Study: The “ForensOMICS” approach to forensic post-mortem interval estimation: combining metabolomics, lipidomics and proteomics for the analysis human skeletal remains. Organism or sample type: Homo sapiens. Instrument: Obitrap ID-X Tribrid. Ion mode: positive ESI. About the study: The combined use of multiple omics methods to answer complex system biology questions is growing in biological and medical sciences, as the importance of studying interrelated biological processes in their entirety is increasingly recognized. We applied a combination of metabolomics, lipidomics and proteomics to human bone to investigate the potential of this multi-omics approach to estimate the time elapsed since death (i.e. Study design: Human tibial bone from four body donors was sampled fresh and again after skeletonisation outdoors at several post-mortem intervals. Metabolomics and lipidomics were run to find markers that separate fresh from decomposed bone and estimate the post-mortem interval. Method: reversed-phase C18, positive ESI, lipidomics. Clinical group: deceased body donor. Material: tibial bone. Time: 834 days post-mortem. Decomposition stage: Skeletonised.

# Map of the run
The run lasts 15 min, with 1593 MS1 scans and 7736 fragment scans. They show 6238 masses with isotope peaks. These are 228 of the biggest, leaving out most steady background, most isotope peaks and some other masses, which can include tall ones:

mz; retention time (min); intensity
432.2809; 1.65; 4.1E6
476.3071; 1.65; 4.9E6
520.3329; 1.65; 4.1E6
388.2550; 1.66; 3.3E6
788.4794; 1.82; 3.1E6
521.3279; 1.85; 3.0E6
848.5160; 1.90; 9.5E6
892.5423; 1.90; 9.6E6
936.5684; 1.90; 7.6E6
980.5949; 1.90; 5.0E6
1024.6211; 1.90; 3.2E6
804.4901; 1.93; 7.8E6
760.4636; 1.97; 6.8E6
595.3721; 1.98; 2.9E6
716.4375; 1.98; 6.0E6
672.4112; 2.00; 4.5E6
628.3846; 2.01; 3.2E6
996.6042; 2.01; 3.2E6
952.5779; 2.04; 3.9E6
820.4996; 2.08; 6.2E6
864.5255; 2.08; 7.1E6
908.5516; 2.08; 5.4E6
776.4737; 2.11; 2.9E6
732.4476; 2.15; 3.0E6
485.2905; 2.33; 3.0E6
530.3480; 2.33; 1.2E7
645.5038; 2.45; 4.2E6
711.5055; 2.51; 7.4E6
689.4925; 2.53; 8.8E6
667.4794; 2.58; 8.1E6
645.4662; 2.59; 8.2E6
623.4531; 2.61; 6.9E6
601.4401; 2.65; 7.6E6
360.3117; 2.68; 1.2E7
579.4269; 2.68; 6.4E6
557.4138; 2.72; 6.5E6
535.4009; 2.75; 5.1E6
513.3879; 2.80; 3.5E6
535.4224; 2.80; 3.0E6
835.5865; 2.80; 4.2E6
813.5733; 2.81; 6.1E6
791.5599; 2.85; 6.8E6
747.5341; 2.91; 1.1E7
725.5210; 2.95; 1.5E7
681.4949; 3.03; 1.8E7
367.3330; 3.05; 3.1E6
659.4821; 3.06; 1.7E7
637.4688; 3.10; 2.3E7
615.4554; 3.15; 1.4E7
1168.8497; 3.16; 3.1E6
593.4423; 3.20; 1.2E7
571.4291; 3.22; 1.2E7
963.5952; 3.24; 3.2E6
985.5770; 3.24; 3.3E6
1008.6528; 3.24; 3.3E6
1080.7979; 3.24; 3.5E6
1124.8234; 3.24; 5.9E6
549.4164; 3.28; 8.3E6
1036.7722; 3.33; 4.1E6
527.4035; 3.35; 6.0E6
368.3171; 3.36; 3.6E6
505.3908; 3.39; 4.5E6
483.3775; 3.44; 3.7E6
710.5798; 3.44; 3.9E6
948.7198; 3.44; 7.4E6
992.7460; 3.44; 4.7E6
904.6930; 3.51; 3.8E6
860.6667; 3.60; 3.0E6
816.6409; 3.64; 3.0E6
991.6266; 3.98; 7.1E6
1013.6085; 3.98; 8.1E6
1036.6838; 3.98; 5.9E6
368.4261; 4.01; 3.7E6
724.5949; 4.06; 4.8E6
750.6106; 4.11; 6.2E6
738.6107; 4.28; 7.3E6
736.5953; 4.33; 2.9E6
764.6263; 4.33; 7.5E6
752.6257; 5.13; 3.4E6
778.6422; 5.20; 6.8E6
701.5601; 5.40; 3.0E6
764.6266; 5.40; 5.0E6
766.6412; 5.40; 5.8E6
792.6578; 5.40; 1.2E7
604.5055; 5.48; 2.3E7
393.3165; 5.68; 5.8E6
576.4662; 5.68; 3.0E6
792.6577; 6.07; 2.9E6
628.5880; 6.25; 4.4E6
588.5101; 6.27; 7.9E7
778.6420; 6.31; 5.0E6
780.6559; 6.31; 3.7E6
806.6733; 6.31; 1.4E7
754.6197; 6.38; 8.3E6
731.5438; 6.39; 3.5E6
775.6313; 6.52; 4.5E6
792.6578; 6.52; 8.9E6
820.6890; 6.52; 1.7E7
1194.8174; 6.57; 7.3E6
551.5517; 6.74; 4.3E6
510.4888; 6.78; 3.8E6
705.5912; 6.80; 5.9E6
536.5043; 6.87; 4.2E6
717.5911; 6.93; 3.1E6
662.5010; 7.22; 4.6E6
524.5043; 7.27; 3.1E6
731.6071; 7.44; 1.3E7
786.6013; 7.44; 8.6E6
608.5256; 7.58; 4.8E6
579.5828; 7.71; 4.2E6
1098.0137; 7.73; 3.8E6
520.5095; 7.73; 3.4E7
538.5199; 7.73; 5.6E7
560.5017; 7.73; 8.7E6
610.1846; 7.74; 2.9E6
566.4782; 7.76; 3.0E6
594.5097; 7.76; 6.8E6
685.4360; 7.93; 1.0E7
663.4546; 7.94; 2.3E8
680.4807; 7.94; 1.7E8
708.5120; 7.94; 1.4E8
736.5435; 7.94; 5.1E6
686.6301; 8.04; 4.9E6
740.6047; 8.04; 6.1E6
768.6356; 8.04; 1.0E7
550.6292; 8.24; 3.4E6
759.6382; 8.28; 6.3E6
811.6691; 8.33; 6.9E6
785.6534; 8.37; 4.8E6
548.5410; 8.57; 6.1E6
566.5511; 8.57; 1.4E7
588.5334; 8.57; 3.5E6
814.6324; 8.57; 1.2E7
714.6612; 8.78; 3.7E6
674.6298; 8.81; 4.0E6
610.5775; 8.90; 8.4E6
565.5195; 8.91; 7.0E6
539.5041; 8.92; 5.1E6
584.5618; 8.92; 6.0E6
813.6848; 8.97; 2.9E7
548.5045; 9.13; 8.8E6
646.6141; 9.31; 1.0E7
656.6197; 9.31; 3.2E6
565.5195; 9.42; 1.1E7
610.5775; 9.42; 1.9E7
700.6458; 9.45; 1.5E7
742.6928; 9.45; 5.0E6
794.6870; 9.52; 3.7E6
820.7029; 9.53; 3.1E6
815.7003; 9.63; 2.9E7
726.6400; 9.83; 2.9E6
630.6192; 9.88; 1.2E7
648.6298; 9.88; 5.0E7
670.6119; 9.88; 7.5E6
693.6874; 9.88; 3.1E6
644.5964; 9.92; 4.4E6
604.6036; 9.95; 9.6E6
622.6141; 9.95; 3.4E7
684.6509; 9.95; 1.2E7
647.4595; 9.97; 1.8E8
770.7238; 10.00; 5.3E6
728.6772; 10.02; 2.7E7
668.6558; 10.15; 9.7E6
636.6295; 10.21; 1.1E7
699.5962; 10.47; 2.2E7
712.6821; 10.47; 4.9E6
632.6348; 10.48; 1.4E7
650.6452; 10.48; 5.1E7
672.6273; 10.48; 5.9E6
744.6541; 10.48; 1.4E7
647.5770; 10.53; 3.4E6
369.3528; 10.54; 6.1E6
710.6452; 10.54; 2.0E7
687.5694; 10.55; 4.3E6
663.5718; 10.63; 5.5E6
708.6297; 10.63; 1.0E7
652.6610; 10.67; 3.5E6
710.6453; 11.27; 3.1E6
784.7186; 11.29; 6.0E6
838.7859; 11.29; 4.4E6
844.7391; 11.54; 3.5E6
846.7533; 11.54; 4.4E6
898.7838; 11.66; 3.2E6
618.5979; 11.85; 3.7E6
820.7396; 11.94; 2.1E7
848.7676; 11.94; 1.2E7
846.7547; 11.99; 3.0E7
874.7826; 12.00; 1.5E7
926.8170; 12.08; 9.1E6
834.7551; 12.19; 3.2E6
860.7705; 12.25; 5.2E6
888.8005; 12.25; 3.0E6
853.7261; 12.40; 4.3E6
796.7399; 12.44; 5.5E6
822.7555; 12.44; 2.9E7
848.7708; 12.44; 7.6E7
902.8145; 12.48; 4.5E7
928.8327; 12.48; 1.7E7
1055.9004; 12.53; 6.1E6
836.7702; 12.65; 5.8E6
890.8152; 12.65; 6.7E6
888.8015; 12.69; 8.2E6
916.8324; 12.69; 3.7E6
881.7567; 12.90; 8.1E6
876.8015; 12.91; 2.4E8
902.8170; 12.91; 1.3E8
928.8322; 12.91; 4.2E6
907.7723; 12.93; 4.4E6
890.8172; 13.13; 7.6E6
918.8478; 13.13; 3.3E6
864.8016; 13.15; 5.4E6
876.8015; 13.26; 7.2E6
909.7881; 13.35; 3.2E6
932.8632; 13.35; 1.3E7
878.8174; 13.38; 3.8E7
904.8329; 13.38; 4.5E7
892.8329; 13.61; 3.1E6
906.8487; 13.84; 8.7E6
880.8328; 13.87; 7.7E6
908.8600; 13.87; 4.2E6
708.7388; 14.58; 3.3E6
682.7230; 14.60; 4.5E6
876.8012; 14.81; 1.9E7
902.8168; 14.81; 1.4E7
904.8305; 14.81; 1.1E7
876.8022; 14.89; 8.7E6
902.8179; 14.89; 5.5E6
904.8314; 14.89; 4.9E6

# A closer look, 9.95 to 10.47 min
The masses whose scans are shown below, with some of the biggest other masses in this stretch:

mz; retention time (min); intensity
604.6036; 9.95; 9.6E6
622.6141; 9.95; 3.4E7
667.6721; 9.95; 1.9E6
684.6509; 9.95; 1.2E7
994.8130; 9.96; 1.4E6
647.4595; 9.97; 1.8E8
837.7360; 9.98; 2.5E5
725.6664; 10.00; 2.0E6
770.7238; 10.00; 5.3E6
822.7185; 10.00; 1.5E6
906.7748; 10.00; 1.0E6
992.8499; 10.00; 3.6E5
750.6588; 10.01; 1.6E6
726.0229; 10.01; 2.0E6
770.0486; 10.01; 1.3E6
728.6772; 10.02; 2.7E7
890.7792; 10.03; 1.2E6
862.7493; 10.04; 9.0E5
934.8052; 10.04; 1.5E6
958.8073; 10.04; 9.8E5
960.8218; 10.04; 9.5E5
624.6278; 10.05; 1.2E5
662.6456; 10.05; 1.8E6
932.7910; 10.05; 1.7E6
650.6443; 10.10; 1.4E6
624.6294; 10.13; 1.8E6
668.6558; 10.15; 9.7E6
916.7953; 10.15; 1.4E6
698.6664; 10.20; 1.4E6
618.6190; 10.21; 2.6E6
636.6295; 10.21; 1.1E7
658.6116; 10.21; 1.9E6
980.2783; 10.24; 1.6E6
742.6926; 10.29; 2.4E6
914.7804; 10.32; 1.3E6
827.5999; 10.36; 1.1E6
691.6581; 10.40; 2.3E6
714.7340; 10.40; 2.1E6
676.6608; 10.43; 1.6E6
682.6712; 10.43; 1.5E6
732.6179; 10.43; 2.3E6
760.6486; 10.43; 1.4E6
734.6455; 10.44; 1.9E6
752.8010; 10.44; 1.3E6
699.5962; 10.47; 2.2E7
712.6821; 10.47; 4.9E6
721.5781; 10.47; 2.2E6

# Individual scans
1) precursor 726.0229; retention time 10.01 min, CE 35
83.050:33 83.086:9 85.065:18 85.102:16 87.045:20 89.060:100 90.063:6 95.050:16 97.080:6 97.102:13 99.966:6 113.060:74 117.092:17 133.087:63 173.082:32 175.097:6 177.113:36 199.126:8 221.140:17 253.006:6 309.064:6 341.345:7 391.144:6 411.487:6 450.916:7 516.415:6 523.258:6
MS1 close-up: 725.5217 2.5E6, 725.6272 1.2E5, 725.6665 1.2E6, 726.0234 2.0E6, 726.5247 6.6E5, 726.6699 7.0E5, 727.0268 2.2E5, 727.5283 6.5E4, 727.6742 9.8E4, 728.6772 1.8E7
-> Fragments with one fitting formula: 173.082 C9H9N4+, 97.102 C7H13+, 89.060 C4H9O2+, 85.102 C6H13+, 85.065 C5H9O+, 83.086 C6H11+, 83.050 C5H7O+. No confident formula. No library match. The spectrum may be mixed.

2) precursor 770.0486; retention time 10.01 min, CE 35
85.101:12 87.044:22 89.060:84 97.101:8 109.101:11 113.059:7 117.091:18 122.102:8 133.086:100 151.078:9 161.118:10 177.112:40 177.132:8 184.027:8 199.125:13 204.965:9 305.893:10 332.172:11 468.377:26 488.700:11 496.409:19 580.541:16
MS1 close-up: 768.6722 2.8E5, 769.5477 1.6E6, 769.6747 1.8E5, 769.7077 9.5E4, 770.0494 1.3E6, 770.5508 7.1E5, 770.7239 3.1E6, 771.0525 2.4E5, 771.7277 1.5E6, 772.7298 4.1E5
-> Fragments with one fitting formula: 161.118 C8H17O3+, 117.091 C6H13O2+, 113.059 C6H9O2+, 109.101 C8H13+, 97.101 C7H13+, 89.060 C4H9O2+, 87.044 C4H7O2+, 85.101 C6H13+. No confident formula. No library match. The spectrum may be mixed.

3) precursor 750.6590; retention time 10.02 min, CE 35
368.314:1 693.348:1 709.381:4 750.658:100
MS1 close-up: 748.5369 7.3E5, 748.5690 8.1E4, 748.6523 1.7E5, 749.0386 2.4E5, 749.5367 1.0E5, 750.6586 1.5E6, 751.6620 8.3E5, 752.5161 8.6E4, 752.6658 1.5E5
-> Tentative composition C44H89NNaO6+. Another ion of the same compound would help confirm this.

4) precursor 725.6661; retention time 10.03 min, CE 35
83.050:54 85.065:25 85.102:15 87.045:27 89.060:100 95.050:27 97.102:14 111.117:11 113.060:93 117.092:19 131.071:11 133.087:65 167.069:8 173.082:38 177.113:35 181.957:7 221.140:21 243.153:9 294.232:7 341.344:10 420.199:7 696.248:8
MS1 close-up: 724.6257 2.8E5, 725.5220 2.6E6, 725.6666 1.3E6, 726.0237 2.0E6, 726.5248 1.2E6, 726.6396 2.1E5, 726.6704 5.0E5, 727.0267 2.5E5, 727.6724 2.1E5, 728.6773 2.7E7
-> Fragments with one fitting formula: 173.082 C9H9N4+, 97.102 C7H13+, 89.060 C4H9O2+, 87.045 C4H7O2+, 85.102 C6H13+, 83.050 C5H7O+. No confident formula. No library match. The spectrum may be mixed.

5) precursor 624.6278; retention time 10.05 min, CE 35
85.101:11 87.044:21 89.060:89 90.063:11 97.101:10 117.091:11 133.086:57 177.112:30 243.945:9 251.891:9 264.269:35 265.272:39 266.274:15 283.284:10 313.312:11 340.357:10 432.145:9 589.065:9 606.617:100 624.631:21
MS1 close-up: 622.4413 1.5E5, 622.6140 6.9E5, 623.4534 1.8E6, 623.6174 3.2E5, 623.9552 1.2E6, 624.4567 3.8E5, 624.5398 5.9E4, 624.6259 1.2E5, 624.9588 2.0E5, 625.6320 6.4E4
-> Likely formula C40H81NO3 ([M+H]+, ion C40H82NO3+). Likely class: Sphingolipids. This scan alone may not settle the call. The spectrum may be mixed.
Peak formulas, by exact mass:
85.101 = C6H13+
87.044 = C4H7O2+
97.101 = C7H13+
117.091 = C6H13O2+
264.269 = C18H34N+
340.357 = C22H46NO+
606.617 = C40H80NO2+ (loss of H2O)
624.631 = precursor

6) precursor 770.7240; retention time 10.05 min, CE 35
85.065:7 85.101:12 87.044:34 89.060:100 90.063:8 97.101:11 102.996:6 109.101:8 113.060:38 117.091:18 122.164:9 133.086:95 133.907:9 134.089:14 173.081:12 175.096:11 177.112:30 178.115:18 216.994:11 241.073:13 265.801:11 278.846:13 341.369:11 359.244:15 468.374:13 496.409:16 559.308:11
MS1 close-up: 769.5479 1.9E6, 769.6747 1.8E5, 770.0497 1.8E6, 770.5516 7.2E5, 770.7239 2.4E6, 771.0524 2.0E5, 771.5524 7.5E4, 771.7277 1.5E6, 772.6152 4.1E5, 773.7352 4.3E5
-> Fragments with one fitting formula: 117.091 C6H13O2+, 113.060 C6H9O2+, 109.101 C8H13+, 97.101 C7H13+, 89.060 C4H9O2+, 87.044 C4H7O2+, 85.101 C6H13+, 85.065 C5H9O+. No confident formula. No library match.

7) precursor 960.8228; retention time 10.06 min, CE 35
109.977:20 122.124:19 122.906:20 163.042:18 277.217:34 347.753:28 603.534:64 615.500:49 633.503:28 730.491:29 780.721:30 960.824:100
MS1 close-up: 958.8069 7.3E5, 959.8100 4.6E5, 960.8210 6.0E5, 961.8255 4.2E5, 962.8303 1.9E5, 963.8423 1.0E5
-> Tentative composition C59H110NO8+. This scan alone may not settle the call.

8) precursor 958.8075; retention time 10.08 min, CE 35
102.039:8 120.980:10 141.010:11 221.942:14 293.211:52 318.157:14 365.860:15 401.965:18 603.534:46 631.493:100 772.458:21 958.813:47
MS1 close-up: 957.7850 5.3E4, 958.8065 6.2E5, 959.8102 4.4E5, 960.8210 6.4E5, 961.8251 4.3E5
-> Likely formula C59H104O8 ([M+NH4]+, ion C59H108NO8+). This scan alone may not settle the call.
Peak formulas, by exact mass:
293.211 = C18H29O3+
603.534 = C39H71O4+
631.493 = C39H67O6+
958.813 = precursor

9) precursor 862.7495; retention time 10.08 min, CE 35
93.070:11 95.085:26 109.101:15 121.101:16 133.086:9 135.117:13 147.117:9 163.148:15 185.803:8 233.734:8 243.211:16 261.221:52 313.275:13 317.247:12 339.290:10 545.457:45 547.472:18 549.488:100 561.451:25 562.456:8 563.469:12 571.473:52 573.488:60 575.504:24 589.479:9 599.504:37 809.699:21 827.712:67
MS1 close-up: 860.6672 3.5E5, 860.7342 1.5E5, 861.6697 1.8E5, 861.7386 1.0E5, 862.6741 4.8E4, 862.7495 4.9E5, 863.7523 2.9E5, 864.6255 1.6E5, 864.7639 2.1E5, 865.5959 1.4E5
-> Likely formula C53H96O7 ([M+NH4]+, ion C53H100NO7+).
Peak formulas, by exact mass:
93.070 = C7H9+
95.085 = C7H11+
109.101 = C8H13+
121.101 = C9H13+
135.117 = C10H15+
147.117 = C11H15+
163.148 = C12H19+
243.211 = C18H27+
261.221 = C18H29O+
313.275 = C22H35N+•
317.247 = C21H33O2+
339.290 = C21H39O3+
545.457 = C35H61O4+
547.472 = C35H63O4+
549.488 = C35H65O4+
561.451 = C35H61O5+
573.488 = C37H65O4+
575.504 = C37H67O4+
809.699 = C53H93O5+ (loss of 2 H2O + NH3)
827.712 = C53H95O6+ (loss of H2O + NH3)

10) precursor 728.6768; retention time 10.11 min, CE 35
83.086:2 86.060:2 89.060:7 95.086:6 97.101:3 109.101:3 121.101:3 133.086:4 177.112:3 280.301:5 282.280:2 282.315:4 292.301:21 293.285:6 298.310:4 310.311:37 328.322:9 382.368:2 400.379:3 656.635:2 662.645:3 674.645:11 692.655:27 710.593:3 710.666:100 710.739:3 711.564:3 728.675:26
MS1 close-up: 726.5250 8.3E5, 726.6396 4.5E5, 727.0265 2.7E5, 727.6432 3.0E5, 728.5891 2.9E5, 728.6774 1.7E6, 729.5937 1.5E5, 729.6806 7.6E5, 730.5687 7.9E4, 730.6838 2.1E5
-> A weak lead: Cer 44:0;O5, C44H89NO6, [M+H]+.
Peak formulas, by exact mass:
95.086 = C7H11+
280.301 = C19H38N+
292.301 = C20H38N+
293.285 = C20H37O+
310.311 = C20H40NO+
328.322 = C20H42NO2+
674.645 = C44H84NO3+ (loss of 3 H2O)
692.655 = C44H86NO4+ (loss of 2 H2O)
710.666 = C44H88NO5+ (loss of H2O)
728.675 = precursor

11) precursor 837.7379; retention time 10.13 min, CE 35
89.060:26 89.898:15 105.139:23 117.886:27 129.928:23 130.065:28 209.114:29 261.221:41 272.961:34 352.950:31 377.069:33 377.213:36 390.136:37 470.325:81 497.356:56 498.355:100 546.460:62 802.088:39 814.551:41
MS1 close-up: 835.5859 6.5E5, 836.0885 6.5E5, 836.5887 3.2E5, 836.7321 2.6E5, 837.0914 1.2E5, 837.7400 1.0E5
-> Fragments with one fitting formula: 130.065 C9H8N+, 89.060 C4H9O2+. No confident formula. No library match. The spectrum may be mixed.

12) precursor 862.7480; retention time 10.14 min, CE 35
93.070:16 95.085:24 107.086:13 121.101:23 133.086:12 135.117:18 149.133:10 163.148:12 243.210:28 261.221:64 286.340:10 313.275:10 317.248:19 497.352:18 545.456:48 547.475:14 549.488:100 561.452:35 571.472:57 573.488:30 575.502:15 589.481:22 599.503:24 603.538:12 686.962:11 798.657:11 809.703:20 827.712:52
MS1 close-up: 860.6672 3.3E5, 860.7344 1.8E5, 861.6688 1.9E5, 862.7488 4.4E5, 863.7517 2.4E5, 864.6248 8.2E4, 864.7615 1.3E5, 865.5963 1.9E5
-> Likely formula C53H96O7 ([M+NH4]+, ion C53H100NO7+). Likely class: Glycerolipids.
Peak formulas, by exact mass:
93.070 = C7H9+
95.085 = C7H11+
107.086 = C8H11+
121.101 = C9H13+
135.117 = C10H15+
149.133 = C11H17+
163.148 = C12H19+
243.210 = C18H27+
261.221 = C18H29O+
313.275 = C19H37O3+
317.248 = C21H33O2+
545.456 = C35H61O4+
549.488 = C35H65O4+
561.452 = C35H61O5+
573.488 = C37H65O4+
575.502 = C37H67O4+
589.481 = C37H65O5+
809.703 = C53H93O5+ (loss of 2 H2O + NH3)
827.712 = C53H95O6+ (loss of H2O + NH3)

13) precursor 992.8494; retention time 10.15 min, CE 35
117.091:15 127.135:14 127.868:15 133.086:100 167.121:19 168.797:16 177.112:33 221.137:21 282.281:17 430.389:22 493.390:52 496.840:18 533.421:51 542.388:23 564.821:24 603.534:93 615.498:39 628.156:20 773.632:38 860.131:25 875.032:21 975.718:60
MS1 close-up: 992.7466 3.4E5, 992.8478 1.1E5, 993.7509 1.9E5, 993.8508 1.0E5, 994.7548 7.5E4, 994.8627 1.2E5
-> Fragments with one fitting formula: 117.091 C6H13O2+. No confident formula. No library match. The spectrum may be mixed.

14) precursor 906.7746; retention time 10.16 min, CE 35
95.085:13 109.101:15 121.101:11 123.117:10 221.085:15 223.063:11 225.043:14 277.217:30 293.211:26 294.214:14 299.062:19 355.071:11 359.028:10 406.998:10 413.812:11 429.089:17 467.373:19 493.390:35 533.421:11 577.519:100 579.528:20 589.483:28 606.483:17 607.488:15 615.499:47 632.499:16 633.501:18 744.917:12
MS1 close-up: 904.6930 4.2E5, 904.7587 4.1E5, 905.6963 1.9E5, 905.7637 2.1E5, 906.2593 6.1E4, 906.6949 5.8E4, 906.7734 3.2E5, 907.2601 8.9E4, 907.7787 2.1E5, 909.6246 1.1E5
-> Tentative composition C55H104NO8+.
Peak formulas, by exact mass:
95.085 = C7H11+
109.101 = C8H13+
121.101 = C9H13+
123.117 = C9H15+
223.063 = C14H9NO2+•
277.217 = C18H29O2+
293.211 = C18H29O3+
467.373 = C28H51O5+
493.390 = C30H53O5+
533.421 = C33H57O5+
577.519 = C37H69O4+
589.483 = C37H65O5+
632.499 = C39H68O6+•

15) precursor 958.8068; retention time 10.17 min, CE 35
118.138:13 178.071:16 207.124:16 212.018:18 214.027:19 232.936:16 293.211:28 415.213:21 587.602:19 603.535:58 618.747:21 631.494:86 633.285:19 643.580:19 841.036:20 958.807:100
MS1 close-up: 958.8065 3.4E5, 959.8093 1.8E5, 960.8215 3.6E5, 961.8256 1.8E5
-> Likely formula C59H104O8 ([M+NH4]+, ion C59H108NO8+). This scan alone may not settle the call.
Peak formulas, by exact mass:
178.071 = C6H12NO5+
293.211 = C18H29O3+
415.213 = C24H31O6+
603.535 = C39H71O4+
631.494 = C39H67O6+
958.807 = precursor

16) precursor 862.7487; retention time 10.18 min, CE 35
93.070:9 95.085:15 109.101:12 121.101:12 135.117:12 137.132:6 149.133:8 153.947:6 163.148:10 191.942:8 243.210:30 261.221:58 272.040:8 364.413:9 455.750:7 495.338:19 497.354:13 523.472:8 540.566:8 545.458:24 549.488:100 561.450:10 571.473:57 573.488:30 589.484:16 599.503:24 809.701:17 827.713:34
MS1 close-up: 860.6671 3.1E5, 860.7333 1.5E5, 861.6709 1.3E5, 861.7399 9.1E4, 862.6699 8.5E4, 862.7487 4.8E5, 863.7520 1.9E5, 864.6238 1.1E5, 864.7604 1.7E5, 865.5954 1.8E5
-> Likely formula C53H96O7 ([M+NH4]+, ion C53H100NO7+). Likely class: Glycerolipids.
Peak formulas, by exact mass:
93.070 = C7H9+
95.085 = C7H11+
109.101 = C8H13+
121.101 = C9H13+
135.117 = C10H15+
137.132 = C10H17+
149.133 = C11H17+
163.148 = C12H19+
243.210 = C18H27+
261.221 = C18H29O+
523.472 = C33H63O4+
545.458 = C35H61O4+
549.488 = C35H65O4+
561.450 = C35H61O5+
573.488 = C37H65O4+
589.484 = C37H65O5+
809.701 = C53H93O5+ (loss of 2 H2O + NH3)
827.713 = C53H95O6+ (loss of H2O + NH3)

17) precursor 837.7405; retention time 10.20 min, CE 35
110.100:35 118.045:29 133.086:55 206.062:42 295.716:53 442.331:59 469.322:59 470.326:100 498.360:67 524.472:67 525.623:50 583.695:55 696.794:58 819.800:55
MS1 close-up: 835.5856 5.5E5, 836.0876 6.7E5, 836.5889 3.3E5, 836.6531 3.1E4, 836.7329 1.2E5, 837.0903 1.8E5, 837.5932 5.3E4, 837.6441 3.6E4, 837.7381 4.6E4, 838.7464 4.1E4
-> Tentative composition C51H98NO7+. What was isolated is the M+1 isotope of that ion. The spectrum may be mixed.

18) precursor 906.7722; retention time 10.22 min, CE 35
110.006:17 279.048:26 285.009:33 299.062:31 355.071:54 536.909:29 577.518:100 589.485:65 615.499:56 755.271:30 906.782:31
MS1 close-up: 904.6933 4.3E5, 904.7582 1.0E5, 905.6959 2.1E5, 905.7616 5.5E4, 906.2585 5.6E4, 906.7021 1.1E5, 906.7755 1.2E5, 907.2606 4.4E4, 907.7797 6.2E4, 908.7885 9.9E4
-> Composition C55H104NO8+; not identified further. This scan alone may not settle the call. The spectrum may be mixed.

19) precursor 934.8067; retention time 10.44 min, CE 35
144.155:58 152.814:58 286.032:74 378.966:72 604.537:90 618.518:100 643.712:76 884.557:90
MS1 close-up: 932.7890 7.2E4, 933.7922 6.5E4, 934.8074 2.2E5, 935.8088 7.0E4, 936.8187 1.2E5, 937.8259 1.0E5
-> Tentative composition C57H108NO8+. This scan alone may not settle the call.

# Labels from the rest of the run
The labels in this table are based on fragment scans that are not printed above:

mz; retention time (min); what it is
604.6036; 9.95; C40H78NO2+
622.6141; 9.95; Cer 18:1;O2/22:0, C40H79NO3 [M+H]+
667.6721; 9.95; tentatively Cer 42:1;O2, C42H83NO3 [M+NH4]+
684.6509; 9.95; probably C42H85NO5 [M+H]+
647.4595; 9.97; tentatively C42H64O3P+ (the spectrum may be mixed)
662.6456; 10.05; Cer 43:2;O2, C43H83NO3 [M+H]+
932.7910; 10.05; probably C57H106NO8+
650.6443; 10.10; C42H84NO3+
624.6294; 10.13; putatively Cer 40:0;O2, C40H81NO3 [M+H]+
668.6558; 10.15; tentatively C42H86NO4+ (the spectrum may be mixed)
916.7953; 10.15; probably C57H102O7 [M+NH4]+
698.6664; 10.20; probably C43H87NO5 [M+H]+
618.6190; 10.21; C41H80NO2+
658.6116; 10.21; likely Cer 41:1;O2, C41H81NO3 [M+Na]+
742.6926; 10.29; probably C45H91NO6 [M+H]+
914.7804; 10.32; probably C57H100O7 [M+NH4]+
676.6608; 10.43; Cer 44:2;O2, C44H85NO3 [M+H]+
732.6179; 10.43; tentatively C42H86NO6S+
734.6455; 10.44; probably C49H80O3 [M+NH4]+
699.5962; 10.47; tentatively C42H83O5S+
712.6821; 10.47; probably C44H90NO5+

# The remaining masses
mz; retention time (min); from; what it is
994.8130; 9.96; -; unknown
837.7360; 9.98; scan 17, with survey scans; probably an isotope peak of 836.7327
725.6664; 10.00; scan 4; unknown
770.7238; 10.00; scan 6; unknown
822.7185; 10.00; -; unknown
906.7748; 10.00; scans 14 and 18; tentatively C55H104NO8+
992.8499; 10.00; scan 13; unknown
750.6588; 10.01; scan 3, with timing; probably [M+Na]+ of the molecule that gives 728.6772 (tentatively Cer 44:0;O5)
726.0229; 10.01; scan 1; unknown
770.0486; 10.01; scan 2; unknown
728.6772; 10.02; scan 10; tentatively Cer 44:0;O5, C44H89NO6 [M+H]+
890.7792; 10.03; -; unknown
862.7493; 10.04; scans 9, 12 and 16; probably C53H96O7 [M+NH4]+
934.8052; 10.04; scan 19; tentatively C57H108NO8+
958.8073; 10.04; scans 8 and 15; probably C59H104O8 [M+NH4]+
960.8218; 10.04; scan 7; tentatively C59H110NO8+
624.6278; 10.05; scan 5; probably C40H81NO3 [M+H]+ (the spectrum may be mixed)
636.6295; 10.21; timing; probably [M+H]+ of the molecule that gives 658.6116 (likely Cer 41:1;O2)
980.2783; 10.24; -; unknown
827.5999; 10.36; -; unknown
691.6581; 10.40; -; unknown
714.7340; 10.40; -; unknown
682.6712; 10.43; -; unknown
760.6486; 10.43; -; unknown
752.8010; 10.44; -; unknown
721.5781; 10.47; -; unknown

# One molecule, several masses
- At 10.02 min, 2 masses probably come from one molecule, tentatively Cer 44:0;O5 (C44H89NO6): 728.6772 [M+H]+ and 750.6588 [M+Na]+.
- At 10.21 min, 2 masses probably come from one molecule, likely Cer 41:1;O2 (C41H81NO3): 658.6116 [M+Na]+ and 636.6295 [M+H]+.